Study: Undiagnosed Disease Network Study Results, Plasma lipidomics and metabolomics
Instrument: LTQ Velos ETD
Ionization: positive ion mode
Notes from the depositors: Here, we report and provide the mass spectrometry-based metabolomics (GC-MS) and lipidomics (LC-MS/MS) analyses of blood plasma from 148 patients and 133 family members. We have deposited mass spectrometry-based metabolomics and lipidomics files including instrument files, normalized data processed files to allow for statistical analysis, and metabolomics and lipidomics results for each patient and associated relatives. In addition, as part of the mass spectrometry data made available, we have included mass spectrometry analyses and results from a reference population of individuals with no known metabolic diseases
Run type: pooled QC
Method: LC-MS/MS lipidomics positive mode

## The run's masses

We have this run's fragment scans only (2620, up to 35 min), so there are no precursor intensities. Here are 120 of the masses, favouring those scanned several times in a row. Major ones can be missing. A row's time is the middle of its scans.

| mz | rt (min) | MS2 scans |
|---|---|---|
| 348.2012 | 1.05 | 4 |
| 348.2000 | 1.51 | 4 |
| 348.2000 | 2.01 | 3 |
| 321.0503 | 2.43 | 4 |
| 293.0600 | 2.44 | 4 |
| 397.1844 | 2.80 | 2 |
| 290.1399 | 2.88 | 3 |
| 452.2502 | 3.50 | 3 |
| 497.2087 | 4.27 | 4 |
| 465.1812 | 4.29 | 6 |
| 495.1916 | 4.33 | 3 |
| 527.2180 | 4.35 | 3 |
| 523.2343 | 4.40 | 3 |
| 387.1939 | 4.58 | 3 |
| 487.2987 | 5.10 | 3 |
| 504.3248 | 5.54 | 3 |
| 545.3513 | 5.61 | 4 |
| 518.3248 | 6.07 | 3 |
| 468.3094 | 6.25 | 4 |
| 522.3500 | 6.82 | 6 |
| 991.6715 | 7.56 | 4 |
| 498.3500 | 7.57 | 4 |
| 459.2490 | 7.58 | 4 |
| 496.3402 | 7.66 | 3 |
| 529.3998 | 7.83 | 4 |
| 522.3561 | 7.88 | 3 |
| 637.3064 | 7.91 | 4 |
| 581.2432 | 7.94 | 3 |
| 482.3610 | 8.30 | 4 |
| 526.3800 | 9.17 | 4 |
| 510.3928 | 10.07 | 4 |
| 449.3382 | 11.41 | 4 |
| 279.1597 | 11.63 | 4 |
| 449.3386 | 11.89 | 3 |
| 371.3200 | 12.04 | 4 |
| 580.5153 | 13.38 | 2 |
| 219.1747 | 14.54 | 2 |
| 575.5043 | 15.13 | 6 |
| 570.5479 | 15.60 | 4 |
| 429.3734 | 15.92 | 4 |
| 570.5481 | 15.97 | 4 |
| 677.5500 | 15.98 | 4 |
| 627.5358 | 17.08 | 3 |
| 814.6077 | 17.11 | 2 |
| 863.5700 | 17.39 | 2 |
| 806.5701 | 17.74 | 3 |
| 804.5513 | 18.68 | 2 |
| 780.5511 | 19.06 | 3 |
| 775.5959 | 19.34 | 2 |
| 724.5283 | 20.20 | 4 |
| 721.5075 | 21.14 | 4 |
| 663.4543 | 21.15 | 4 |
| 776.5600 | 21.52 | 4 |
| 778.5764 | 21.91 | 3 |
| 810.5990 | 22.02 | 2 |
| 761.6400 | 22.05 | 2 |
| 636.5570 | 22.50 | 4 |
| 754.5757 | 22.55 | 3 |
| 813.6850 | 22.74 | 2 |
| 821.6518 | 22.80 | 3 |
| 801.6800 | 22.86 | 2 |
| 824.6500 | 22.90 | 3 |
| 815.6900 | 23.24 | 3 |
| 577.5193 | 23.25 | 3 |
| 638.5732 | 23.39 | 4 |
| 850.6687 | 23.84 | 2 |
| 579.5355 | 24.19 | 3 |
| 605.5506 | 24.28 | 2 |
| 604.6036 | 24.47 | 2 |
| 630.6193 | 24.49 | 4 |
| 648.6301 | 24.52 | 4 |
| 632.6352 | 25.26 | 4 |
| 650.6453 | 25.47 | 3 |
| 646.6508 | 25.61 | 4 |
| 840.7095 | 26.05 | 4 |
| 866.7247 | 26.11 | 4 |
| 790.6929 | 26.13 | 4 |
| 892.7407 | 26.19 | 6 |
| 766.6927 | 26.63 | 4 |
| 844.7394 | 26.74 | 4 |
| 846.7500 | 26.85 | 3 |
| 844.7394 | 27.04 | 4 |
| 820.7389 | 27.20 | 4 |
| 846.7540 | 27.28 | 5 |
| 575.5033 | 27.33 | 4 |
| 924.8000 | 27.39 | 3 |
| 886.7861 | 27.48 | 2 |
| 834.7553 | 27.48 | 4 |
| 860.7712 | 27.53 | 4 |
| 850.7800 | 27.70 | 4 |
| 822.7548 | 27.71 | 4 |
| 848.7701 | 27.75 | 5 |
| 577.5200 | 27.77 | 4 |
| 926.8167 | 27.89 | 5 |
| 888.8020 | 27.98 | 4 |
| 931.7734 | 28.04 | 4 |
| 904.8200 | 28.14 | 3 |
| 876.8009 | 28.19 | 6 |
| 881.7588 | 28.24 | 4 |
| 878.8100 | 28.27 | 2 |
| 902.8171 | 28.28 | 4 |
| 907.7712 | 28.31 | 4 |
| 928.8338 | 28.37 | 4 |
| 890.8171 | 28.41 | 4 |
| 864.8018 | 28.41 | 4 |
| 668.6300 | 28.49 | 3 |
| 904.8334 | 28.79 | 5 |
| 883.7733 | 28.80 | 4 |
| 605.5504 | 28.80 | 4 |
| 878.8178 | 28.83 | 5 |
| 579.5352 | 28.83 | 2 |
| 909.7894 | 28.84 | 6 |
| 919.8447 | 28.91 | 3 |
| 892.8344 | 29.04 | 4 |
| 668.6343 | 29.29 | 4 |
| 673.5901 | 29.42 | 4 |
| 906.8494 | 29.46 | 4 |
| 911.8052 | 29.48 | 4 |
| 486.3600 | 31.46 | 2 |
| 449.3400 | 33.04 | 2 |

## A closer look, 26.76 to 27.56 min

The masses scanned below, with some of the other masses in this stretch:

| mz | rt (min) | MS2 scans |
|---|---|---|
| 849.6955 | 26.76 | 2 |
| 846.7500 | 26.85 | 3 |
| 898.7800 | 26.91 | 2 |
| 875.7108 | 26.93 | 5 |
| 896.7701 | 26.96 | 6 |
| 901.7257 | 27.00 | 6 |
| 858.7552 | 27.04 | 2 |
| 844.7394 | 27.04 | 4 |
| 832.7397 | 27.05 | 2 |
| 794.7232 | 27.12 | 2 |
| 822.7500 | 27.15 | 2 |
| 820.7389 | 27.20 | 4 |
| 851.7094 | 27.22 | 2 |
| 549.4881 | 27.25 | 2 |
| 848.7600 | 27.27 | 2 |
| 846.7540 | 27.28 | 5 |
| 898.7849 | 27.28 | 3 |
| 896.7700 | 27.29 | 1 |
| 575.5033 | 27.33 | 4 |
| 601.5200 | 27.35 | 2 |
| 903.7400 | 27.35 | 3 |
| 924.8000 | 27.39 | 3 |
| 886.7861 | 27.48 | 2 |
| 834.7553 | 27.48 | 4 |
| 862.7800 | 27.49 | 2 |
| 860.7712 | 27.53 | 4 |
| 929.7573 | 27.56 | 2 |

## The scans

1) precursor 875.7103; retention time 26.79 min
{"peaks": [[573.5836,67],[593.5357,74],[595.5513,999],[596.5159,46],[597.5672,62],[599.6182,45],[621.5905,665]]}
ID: Composition C55H96NaO6+; not identified further. This scan alone may not settle the call.

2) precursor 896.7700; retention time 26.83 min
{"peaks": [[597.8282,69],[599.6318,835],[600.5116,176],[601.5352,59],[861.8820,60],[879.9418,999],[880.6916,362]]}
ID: Ion formula probably C57H102NO6+. This scan alone may not settle the call. Much of the strong signal is not assigned to this ion.

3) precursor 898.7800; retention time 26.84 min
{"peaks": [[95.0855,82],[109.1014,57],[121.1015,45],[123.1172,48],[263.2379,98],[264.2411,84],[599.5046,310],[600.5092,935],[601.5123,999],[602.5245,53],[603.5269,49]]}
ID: Composition C57H102NO6+; not identified further. What was isolated is the M+2 isotope of that ion.

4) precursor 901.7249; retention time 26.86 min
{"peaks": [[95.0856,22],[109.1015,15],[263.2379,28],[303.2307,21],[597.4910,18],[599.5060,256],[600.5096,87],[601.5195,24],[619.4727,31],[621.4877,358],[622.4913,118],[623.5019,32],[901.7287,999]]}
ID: Ion formula probably C57H98NaO6+.
Annotated peaks: 95.0856 = C7H11+; 109.1015 = C8H13+; 263.2379 = C18H31O+; 303.2307 = C18H32NaO2+; 597.4910 = C39H65O4+; 599.5060 = C39H67O4+; 623.5019 = C39H68NaO4+; 901.7287 = precursor

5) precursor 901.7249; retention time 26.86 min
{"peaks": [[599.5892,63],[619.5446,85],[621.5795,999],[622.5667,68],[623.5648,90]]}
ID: Ion formula probably C57H98NaO6+.
Annotated peaks: 621.5795 = C38H78NaO4+; 623.5648 = C39H75O5+

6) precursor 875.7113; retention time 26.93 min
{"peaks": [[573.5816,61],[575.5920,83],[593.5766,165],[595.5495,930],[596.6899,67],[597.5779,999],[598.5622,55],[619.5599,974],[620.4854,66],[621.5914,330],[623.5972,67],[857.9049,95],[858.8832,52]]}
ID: Composition C55H96NaO6+; not identified further. This scan alone may not settle the call.

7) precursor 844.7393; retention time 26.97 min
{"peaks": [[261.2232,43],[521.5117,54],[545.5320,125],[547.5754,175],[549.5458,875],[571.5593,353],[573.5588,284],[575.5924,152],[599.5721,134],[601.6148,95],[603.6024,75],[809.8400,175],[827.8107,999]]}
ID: Ion formula probably C53H98NO6+.

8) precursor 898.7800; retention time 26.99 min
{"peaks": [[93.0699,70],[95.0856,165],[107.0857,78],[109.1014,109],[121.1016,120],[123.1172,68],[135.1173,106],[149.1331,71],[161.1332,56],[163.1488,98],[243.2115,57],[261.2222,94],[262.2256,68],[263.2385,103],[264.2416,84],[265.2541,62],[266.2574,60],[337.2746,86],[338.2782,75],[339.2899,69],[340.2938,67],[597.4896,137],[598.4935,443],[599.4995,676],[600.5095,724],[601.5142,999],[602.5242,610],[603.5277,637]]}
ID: Composition C57H102NO6+; not identified further. What was isolated is the M+2 isotope of that ion.

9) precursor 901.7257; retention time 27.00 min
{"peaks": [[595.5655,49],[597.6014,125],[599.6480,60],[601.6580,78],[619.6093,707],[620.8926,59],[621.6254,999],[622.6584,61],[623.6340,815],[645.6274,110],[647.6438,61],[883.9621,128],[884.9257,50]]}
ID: Composition C57H98NaO6+; not identified further. This scan alone may not settle the call.

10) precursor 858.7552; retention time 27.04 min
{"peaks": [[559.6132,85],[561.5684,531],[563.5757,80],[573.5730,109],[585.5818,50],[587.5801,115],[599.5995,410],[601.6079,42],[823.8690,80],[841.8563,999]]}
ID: Ion formula probably C54H100NO6+.

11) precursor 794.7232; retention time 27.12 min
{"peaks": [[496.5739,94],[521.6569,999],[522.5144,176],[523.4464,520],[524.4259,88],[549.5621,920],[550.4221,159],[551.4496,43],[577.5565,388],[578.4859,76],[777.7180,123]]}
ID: Composition C49H96NO6+; not identified further. This scan alone may not settle the call.

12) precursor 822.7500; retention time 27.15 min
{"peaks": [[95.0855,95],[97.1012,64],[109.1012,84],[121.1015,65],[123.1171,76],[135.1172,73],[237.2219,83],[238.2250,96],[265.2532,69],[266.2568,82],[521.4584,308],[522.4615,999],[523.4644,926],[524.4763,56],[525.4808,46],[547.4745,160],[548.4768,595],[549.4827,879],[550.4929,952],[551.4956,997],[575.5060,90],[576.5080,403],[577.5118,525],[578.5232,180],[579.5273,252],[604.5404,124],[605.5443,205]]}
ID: Ion formula probably C51H98NO6+. What was isolated is the M+2 isotope of that ion.

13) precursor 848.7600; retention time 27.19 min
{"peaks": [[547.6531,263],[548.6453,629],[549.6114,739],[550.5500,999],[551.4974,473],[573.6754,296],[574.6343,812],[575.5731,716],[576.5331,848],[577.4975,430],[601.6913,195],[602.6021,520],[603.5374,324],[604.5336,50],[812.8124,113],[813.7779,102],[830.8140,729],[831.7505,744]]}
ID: Ion formula probably C53H100NO6+. What was isolated is the M+2 isotope of that ion.

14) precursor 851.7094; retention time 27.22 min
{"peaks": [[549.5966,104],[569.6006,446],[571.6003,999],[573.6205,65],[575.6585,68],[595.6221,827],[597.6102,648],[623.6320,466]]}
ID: Composition C53H96NaO6+; not identified further. This scan alone may not settle the call.

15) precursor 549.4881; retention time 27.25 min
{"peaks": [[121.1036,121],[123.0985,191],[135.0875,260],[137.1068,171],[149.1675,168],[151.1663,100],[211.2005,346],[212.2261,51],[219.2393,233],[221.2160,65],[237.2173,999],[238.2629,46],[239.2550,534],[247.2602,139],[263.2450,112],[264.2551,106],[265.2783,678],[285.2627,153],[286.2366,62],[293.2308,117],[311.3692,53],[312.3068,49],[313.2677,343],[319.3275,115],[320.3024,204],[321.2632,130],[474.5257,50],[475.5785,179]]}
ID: Ion formula probably C35H65O4+.

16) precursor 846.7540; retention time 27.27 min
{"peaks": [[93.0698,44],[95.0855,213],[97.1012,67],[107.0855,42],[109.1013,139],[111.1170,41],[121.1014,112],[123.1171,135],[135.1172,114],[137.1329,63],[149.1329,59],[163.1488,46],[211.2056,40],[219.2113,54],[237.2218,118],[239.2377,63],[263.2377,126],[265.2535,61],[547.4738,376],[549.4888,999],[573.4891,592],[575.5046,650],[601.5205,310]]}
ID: Lipid: TG 50:3 (C53H96O6, [M+NH4]+).
Annotated peaks: 93.0698 = C7H9+; 95.0855 = C7H11+; 97.1012 = C7H13+; 107.0855 = C8H11+; 109.1013 = C8H13+; 111.1170 = C8H15+; 121.1014 = C9H13+; 123.1171 = C9H15+; 135.1172 = C10H15+; 137.1329 = C10H17+; 149.1329 = C11H17+; 163.1488 = C12H19+; 211.2056 = C14H27O+; 219.2113 = C16H27+; 237.2218 = C16H29O+; 239.2377 = C16H31O+; 263.2377 = C18H31O+; 265.2535 = C18H33O+; 547.4738 = C35H63O4+; 549.4888 = C35H65O4+; 573.4891 = C37H65O4+; 575.5046 = C37H67O4+; 601.5205 = C39H69O4+

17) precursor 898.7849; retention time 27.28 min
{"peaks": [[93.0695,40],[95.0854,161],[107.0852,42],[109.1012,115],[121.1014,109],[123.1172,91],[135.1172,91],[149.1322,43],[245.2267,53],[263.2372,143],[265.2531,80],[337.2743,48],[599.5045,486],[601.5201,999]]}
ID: [M+NH4]+ of TG 54:5, C57H100O6 (rule-based lipid annotation).
Annotated peaks: 93.0695 = C7H9+; 95.0854 = C7H11+; 107.0852 = C8H11+; 109.1012 = C8H13+; 121.1014 = C9H13+; 123.1172 = C9H15+; 135.1172 = C10H15+; 149.1322 = C11H17+; 245.2267 = C18H29+; 263.2372 = C18H31O+; 265.2531 = C18H33O+; 337.2743 = C21H37O3+; 599.5045 = C39H67O4+; 601.5201 = C39H69O4+

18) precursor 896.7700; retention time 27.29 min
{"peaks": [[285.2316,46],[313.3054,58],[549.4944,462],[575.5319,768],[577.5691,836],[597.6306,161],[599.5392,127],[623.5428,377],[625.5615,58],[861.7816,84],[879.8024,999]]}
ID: Ion formula probably C57H102NO6+.

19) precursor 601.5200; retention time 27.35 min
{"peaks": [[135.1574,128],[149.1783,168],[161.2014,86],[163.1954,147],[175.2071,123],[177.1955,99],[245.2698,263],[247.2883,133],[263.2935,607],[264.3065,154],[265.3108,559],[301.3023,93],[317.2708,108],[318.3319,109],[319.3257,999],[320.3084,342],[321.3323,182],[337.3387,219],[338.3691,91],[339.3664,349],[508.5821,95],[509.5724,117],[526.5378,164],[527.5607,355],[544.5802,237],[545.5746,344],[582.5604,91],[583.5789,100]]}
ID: Ion formula probably C39H69O4+. This scan alone may not settle the call.

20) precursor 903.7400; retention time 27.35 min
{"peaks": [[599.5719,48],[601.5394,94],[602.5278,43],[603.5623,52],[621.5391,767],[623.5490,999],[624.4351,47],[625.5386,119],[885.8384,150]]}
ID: Comes out with scan 17, and together they fit one molecule, C57H100O6, as [M+NH4]+ there and [M+Na]+ here. So this ion is probably C57H100NaO6+.

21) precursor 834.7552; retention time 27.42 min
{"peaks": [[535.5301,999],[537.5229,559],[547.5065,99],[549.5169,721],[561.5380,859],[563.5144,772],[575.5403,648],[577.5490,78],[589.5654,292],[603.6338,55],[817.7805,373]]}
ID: Ion formula probably C52H100NO6+.

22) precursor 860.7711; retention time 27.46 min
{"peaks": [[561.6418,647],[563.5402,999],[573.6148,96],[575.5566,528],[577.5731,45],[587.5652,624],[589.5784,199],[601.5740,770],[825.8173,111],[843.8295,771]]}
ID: Composition C54H102NO6+; not identified further. This scan alone may not settle the call.

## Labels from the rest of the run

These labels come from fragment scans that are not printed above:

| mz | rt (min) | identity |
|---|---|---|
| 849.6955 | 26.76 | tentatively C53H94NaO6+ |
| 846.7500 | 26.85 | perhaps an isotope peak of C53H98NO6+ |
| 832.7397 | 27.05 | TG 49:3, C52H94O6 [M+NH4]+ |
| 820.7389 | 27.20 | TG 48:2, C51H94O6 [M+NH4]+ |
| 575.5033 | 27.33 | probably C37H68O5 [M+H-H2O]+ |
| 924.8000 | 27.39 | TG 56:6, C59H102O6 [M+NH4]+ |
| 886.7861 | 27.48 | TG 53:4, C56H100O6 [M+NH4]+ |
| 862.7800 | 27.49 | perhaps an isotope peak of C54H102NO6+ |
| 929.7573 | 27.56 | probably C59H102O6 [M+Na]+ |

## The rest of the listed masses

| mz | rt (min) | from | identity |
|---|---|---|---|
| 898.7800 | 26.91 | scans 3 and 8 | perhaps an isotope peak of C57H102NO6+ |
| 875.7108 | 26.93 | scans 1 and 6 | probably C55H96NaO6+ |
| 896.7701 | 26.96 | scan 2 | tentatively C57H102NO6+ (the spectrum may be mixed) |
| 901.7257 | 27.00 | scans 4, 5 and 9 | tentatively C57H98NaO6+ |
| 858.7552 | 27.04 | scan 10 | tentatively C54H100NO6+ |
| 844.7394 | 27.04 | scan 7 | tentatively C53H98NO6+ |
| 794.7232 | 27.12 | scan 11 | probably C49H96NO6+ |
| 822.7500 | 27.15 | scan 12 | perhaps an isotope peak of C51H98NO6+ |
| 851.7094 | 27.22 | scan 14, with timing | probably [M+Na]+ of the molecule that gives 846.7540 (TG 50:3) |
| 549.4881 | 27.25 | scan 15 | tentatively C35H65O4+ |
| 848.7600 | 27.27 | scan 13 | perhaps an isotope peak of C53H100NO6+ |
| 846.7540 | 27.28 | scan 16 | TG 50:3, C53H96O6 [M+NH4]+ |
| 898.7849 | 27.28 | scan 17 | TG 54:5, C57H100O6 [M+NH4]+ |
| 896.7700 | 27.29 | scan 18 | tentatively C57H102NO6+ |
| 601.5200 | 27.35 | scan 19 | tentatively C39H69O4+ |
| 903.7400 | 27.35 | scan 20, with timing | probably [M+Na]+ of the molecule that gives 898.7849 (TG 54:5) |
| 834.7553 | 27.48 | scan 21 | tentatively C52H100NO6+ |
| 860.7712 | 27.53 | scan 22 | probably C54H102NO6+ |

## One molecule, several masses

- At 27.28 min, 2 masses probably come from one molecule, TG 50:3 (C53H96O6): 846.7540 [M+NH4]+ and 851.7094 [M+Na]+.
- At 27.28 min, 2 masses probably come from one molecule, TG 54:5 (C57H100O6): 898.7849 [M+NH4]+ and 903.7400 [M+Na]+.